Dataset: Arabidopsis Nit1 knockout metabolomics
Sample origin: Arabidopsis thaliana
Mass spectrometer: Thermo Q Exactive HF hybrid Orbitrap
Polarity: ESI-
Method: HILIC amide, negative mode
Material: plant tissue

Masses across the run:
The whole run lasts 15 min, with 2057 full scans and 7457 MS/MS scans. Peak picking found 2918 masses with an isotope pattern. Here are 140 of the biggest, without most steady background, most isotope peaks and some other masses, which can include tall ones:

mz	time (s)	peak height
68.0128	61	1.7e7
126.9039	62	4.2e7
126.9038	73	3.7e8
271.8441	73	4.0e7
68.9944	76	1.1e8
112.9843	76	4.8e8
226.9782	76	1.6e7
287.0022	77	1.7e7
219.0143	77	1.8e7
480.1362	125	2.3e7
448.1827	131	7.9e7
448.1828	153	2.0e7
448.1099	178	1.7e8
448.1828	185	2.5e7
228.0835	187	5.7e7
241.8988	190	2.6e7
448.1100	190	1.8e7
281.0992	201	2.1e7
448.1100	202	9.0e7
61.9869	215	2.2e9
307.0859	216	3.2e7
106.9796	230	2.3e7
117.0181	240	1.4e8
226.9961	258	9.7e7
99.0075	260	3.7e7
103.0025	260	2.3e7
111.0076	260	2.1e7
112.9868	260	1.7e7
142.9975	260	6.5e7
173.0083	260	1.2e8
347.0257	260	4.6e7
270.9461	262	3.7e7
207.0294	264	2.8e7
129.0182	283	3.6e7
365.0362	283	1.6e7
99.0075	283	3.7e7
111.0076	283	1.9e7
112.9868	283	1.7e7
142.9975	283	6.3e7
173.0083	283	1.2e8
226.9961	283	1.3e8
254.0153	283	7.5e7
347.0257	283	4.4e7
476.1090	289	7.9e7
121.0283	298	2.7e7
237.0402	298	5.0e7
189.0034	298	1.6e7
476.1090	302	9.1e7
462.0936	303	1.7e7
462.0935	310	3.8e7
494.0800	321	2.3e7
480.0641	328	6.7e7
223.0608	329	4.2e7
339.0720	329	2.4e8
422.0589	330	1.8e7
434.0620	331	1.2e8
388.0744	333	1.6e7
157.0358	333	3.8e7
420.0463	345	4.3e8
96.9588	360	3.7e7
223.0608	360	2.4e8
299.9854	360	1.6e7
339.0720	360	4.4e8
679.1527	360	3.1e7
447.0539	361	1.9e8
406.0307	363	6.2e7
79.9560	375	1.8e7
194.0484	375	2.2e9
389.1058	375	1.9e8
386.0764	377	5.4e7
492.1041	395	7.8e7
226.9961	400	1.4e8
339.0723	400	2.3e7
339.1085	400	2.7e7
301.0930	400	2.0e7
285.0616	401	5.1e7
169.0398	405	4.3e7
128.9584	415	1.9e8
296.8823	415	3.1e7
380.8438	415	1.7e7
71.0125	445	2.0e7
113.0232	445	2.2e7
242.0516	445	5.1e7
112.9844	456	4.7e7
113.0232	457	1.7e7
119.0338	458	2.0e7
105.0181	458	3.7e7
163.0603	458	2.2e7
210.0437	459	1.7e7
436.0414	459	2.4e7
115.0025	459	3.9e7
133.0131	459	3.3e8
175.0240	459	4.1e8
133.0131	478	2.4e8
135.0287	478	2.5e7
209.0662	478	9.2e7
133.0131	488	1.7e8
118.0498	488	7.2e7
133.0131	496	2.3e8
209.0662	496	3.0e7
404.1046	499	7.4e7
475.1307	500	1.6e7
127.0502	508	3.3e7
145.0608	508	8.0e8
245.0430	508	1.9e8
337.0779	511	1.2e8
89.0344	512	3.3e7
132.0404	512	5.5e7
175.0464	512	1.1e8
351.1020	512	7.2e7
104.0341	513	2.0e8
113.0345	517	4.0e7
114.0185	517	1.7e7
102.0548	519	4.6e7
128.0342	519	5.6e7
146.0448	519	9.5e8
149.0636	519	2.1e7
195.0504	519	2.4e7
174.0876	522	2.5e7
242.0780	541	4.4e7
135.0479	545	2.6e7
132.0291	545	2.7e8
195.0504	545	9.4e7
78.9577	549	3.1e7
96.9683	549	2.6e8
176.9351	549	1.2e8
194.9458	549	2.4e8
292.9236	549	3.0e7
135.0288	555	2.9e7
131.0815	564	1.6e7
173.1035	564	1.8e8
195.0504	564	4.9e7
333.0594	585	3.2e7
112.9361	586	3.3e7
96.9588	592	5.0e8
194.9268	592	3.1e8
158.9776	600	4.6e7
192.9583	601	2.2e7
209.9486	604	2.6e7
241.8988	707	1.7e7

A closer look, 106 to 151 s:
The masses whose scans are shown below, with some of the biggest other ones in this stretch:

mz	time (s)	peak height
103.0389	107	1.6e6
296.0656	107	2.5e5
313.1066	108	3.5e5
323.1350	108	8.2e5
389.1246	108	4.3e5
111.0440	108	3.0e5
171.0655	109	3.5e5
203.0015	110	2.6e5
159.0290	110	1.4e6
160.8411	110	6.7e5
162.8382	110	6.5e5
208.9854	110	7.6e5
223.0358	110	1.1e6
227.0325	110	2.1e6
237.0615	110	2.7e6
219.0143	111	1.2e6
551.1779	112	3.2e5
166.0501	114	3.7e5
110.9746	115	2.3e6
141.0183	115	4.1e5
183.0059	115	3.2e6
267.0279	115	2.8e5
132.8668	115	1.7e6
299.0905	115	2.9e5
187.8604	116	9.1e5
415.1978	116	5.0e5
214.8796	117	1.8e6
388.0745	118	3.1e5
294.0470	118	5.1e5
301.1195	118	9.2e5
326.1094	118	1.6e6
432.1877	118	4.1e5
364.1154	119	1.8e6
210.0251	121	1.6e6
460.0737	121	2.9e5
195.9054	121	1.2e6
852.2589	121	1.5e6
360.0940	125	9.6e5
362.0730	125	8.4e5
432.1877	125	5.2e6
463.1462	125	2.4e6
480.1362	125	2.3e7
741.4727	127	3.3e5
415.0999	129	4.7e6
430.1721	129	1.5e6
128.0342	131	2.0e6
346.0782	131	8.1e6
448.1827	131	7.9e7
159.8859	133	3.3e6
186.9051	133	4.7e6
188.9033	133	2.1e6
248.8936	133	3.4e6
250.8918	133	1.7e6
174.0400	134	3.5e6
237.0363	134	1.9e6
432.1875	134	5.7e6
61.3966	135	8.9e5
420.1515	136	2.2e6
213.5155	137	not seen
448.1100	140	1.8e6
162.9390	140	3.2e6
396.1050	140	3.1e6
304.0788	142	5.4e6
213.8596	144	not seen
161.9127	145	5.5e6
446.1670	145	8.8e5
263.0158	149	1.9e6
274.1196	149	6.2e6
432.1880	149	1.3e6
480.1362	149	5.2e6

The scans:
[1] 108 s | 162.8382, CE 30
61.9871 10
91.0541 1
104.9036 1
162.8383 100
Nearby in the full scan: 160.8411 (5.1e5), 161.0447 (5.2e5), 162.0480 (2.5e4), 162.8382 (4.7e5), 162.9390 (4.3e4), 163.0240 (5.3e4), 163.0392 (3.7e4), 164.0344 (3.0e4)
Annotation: Likely inorganic or metal-containing ion. This scan alone may not settle the call. (p = 0.78)

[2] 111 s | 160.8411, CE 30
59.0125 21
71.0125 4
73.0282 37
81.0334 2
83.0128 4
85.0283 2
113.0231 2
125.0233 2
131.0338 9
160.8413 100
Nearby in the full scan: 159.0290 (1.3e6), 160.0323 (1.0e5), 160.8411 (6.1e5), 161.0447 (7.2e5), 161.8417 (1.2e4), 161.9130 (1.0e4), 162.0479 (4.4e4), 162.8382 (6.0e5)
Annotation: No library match. No formula scored well. The spectrum may be mixed.

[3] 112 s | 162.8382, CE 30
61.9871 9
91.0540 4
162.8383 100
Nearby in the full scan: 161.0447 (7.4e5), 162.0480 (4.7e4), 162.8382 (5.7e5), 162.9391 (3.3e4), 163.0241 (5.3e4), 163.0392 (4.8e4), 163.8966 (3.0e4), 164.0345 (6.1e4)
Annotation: Likely inorganic or metal-containing ion. This scan alone may not settle the call. (p = 0.78)

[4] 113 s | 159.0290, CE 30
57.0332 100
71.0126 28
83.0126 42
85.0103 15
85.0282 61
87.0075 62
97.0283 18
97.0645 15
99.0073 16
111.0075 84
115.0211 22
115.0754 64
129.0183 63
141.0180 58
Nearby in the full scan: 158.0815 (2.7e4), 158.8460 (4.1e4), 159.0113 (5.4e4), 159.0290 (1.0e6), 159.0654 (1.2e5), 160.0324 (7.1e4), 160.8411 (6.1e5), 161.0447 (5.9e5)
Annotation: Ion formula probably C6H7O5-. (p = 0.89).
Annotated peaks: 57.0332 = C3H5O-; 71.0126 = C3H3O2-; 83.0126 = C4H3O2-; 85.0282 = C4H5O2-; 87.0075 = C3H3O3-; 97.0283 = C5H5O2-; 99.0073 = C4H3O3-; 111.0075 = C5H3O3-; 129.0183 = C5H5O4-; 141.0180 = C6H5O4-

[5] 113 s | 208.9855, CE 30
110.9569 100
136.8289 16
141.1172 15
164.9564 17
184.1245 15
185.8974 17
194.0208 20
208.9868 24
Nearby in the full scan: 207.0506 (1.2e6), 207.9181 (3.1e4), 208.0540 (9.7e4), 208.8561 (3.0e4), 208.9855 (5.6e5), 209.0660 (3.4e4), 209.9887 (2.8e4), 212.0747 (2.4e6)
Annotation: Likely inorganic or metal-containing ion. (p = 0.65)

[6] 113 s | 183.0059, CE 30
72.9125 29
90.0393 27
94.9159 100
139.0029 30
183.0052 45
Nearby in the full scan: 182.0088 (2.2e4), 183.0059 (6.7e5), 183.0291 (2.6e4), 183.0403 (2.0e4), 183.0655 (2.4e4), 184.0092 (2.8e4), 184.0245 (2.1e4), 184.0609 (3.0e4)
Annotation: Ion formula probably C5H8ClO5-. Another ion of the same compound would help confirm this. Some main peaks are unassigned, so the spectrum may be mixed.

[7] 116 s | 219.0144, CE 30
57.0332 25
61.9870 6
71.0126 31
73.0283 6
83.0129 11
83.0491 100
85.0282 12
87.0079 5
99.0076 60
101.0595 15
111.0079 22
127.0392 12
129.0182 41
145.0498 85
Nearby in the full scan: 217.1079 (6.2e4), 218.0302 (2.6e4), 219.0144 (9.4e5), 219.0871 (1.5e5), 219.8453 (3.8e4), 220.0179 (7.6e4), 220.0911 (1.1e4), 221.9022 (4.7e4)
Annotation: Ion formula probably C7H7O8-. (p = 0.62).
Annotated peaks: 57.0332 = C3H5O-; 71.0126 = C3H3O2-; 73.0283 = C3H5O2-; 83.0129 = C4H3O2-; 85.0282 = C4H5O2-; 87.0079 = C3H3O3-; 99.0076 = C4H3O3-; 111.0079 = C5H3O3-; 129.0182 = C5H5O4-

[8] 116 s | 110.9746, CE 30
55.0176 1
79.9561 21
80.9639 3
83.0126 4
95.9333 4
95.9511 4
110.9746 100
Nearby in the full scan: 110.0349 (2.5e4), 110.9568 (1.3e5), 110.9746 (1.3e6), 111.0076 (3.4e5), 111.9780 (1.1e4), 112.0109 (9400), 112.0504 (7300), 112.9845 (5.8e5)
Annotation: Likely inorganic or metal-containing ion. (p = 0.80)

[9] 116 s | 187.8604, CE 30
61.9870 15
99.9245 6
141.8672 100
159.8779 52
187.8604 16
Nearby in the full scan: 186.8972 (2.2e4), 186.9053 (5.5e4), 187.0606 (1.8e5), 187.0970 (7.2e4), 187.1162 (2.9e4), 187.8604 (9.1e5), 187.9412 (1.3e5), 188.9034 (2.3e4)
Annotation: Likely inorganic or metal-containing ion. (p = 0.80)

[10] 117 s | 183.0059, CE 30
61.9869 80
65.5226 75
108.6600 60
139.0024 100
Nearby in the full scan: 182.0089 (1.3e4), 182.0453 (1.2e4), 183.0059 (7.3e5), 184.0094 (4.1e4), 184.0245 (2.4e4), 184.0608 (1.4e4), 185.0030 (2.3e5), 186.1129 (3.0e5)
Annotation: Ion formula probably C5H8ClO5-. Another ion of the same compound would help confirm this. Some main peaks are unassigned, so the spectrum may be mixed.

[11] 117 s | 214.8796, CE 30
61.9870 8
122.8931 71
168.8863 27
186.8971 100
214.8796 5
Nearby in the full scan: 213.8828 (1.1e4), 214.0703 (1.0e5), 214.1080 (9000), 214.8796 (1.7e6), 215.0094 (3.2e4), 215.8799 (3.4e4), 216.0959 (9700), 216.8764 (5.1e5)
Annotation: Likely inorganic or metal-containing ion. (p = 0.80)

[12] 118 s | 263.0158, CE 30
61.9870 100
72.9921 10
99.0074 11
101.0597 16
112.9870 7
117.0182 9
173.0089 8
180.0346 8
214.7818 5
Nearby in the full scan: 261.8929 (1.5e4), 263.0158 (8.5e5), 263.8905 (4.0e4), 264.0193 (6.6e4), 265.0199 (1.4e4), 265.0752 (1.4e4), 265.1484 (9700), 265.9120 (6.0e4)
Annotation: Ion formula probably C7H7N2O9-. (p = 0.70).
Annotated peaks: 72.9921 = C2HO3-; 99.0074 = C4H3O3-; 112.9870 = C4HO4-; 117.0182 = C4H5O4-

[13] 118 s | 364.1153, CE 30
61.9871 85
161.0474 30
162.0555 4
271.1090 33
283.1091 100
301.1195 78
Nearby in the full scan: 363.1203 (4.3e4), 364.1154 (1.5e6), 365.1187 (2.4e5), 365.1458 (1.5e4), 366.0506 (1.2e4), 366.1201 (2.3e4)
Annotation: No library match. Ranked ion formulas (unconfirmed): C14H23NO8P- 0.52. Under C14H23NO8P-: assigned product ions: 271.1090 C13H20O4P-, 162.0555 C9H8NO2-.

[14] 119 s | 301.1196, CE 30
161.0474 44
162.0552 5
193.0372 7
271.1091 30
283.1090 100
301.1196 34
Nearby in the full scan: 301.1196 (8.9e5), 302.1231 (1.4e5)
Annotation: The ion is C16H17N2O4-. This scan alone may not settle the call.

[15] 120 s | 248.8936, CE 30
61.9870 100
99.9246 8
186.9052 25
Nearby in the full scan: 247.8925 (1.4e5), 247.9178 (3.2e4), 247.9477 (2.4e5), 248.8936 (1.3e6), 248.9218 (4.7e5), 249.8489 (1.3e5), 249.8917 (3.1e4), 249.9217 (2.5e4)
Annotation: Likely inorganic or metal-containing ion. (p = 0.80)

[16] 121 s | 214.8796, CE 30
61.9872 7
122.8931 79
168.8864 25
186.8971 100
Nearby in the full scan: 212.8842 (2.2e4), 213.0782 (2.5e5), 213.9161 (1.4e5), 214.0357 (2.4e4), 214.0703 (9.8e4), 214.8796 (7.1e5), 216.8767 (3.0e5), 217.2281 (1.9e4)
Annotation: Likely inorganic or metal-containing ion. (p = 0.80)

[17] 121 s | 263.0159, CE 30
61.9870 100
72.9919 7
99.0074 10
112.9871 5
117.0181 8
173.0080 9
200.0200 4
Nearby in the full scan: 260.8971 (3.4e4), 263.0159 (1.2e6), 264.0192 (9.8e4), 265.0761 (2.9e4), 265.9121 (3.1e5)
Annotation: Ion formula probably C7H7N2O9-. (p = 0.70).
Annotated peaks: 72.9919 = C2HO3-; 99.0074 = C4H3O3-; 112.9871 = C4HO4-; 117.0181 = C4H5O4-; 173.0080 = C6H5O6-

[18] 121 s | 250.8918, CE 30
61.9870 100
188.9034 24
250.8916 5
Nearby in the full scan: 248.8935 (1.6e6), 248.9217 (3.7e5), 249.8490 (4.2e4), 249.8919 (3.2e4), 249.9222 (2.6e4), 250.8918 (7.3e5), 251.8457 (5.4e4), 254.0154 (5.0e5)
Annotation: Likely inorganic or metal-containing ion. (p = 0.80)

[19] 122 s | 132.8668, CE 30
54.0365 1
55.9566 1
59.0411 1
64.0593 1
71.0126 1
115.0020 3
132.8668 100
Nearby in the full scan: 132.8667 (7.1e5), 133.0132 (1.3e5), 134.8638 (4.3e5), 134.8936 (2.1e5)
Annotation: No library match. No formula scored well.

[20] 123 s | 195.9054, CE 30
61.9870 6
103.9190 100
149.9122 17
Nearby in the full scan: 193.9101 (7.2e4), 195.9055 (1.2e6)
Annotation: Likely inorganic or metal-containing ion. (p = 0.80)

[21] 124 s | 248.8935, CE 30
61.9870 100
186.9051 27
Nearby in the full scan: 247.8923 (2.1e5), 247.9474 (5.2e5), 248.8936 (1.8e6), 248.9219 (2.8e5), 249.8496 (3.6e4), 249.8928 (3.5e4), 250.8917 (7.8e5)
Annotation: Likely inorganic or metal-containing ion. (p = 0.80)

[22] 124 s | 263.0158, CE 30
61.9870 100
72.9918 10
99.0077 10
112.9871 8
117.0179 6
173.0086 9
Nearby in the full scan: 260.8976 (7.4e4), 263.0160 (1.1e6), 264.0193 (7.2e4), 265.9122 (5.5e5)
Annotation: Ion formula probably C7H7N2O9-. (p = 0.70).
Annotated peaks: 72.9918 = C2HO3-; 99.0077 = C4H3O3-; 112.9871 = C4HO4-; 117.0179 = C4H5O4-; 173.0086 = C6H5O6-

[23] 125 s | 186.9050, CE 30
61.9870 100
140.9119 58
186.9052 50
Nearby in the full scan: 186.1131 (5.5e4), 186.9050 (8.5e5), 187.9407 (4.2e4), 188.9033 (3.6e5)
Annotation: Likely inorganic or metal-containing ion. (p = 0.80)

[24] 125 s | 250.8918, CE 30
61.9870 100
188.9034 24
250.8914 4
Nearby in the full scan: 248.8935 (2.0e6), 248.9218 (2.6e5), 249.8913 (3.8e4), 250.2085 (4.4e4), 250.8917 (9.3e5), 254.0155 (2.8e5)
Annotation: Likely inorganic or metal-containing ion. (p = 0.80)

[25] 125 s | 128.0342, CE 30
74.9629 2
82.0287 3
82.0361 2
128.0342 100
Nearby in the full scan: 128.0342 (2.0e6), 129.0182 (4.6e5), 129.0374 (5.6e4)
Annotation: The ion is C5H6NO3-. This scan alone may not settle the call.

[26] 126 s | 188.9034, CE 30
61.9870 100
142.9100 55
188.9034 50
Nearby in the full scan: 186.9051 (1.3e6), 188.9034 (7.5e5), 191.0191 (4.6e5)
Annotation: Likely inorganic or metal-containing ion. (p = 0.80)

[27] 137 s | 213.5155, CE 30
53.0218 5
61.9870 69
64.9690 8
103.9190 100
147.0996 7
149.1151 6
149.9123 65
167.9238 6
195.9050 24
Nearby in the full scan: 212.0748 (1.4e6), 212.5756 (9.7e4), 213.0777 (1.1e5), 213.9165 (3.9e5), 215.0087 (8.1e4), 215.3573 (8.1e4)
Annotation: Likely inorganic or metal-containing ion. (p = 0.80)

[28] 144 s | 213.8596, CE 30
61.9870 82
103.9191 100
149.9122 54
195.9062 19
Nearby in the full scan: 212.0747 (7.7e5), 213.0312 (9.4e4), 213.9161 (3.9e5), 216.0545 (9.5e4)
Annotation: Likely inorganic or metal-containing ion. (p = 0.65)

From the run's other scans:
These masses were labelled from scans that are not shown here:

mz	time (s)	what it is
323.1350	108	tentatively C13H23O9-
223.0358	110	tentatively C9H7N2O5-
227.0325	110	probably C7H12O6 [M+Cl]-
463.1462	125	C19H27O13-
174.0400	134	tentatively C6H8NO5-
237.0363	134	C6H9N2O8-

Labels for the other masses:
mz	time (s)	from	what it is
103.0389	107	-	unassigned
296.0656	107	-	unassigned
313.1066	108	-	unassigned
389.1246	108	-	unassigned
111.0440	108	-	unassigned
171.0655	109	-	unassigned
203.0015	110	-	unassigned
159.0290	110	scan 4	tentatively C6H7O5-
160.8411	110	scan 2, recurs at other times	unassigned (perhaps background, or a peak's tail)
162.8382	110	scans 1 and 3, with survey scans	probably an isotope peak of 160.8411
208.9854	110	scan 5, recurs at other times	probably an inorganic or metal-containing ion (perhaps background, or a peak's tail)
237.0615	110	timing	probably [M+HCOO]- of the molecule that gives 227.0325 (C7H12O6)
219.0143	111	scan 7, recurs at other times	tentatively C7H7O8- (perhaps background, or a peak's tail)
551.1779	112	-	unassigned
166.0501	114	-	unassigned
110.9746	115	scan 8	probably an inorganic or metal-containing ion
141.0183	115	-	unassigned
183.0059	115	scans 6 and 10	tentatively C5H8ClO5- (the spectrum may be mixed)
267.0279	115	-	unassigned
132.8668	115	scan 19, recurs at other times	unassigned (perhaps background, or a peak's tail)
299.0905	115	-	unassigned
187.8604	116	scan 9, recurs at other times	probably an inorganic or metal-containing ion (perhaps background, or a peak's tail)
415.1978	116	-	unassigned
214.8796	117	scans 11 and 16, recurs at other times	probably an inorganic or metal-containing ion (perhaps background, or a peak's tail)
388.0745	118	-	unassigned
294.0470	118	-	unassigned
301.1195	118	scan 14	probably C16H17N2O4-
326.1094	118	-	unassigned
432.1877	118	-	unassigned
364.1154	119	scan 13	unassigned
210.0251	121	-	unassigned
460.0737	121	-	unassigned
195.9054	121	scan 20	probably an inorganic or metal-containing ion
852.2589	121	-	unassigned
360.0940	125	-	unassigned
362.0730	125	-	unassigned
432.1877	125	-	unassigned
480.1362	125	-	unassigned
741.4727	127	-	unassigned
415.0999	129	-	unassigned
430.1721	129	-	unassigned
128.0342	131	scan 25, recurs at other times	probably C5H6NO3- (perhaps background, or a peak's tail)
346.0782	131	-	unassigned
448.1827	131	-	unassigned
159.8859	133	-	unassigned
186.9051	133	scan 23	probably an inorganic or metal-containing ion
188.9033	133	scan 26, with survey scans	probably an isotope peak of 186.9051
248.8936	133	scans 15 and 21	probably an inorganic or metal-containing ion
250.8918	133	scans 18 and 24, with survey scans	probably an isotope peak of 248.8936
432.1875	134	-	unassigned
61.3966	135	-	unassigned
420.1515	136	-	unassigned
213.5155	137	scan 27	probably an inorganic or metal-containing ion (not in the survey scan, so doubtful)
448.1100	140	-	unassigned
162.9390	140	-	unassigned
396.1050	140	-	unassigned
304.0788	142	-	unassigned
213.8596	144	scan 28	probably an inorganic or metal-containing ion (not in the survey scan, so doubtful)
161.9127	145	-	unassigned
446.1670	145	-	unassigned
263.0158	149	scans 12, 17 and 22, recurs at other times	tentatively C7H7N2O9- (perhaps background, or a peak's tail)
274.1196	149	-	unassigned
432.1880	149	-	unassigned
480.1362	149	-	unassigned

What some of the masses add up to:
- At 110 s, 2 masses probably come from one molecule, C7H12O6: 227.0325 [M+Cl]- and 237.0615 [M+HCOO]-.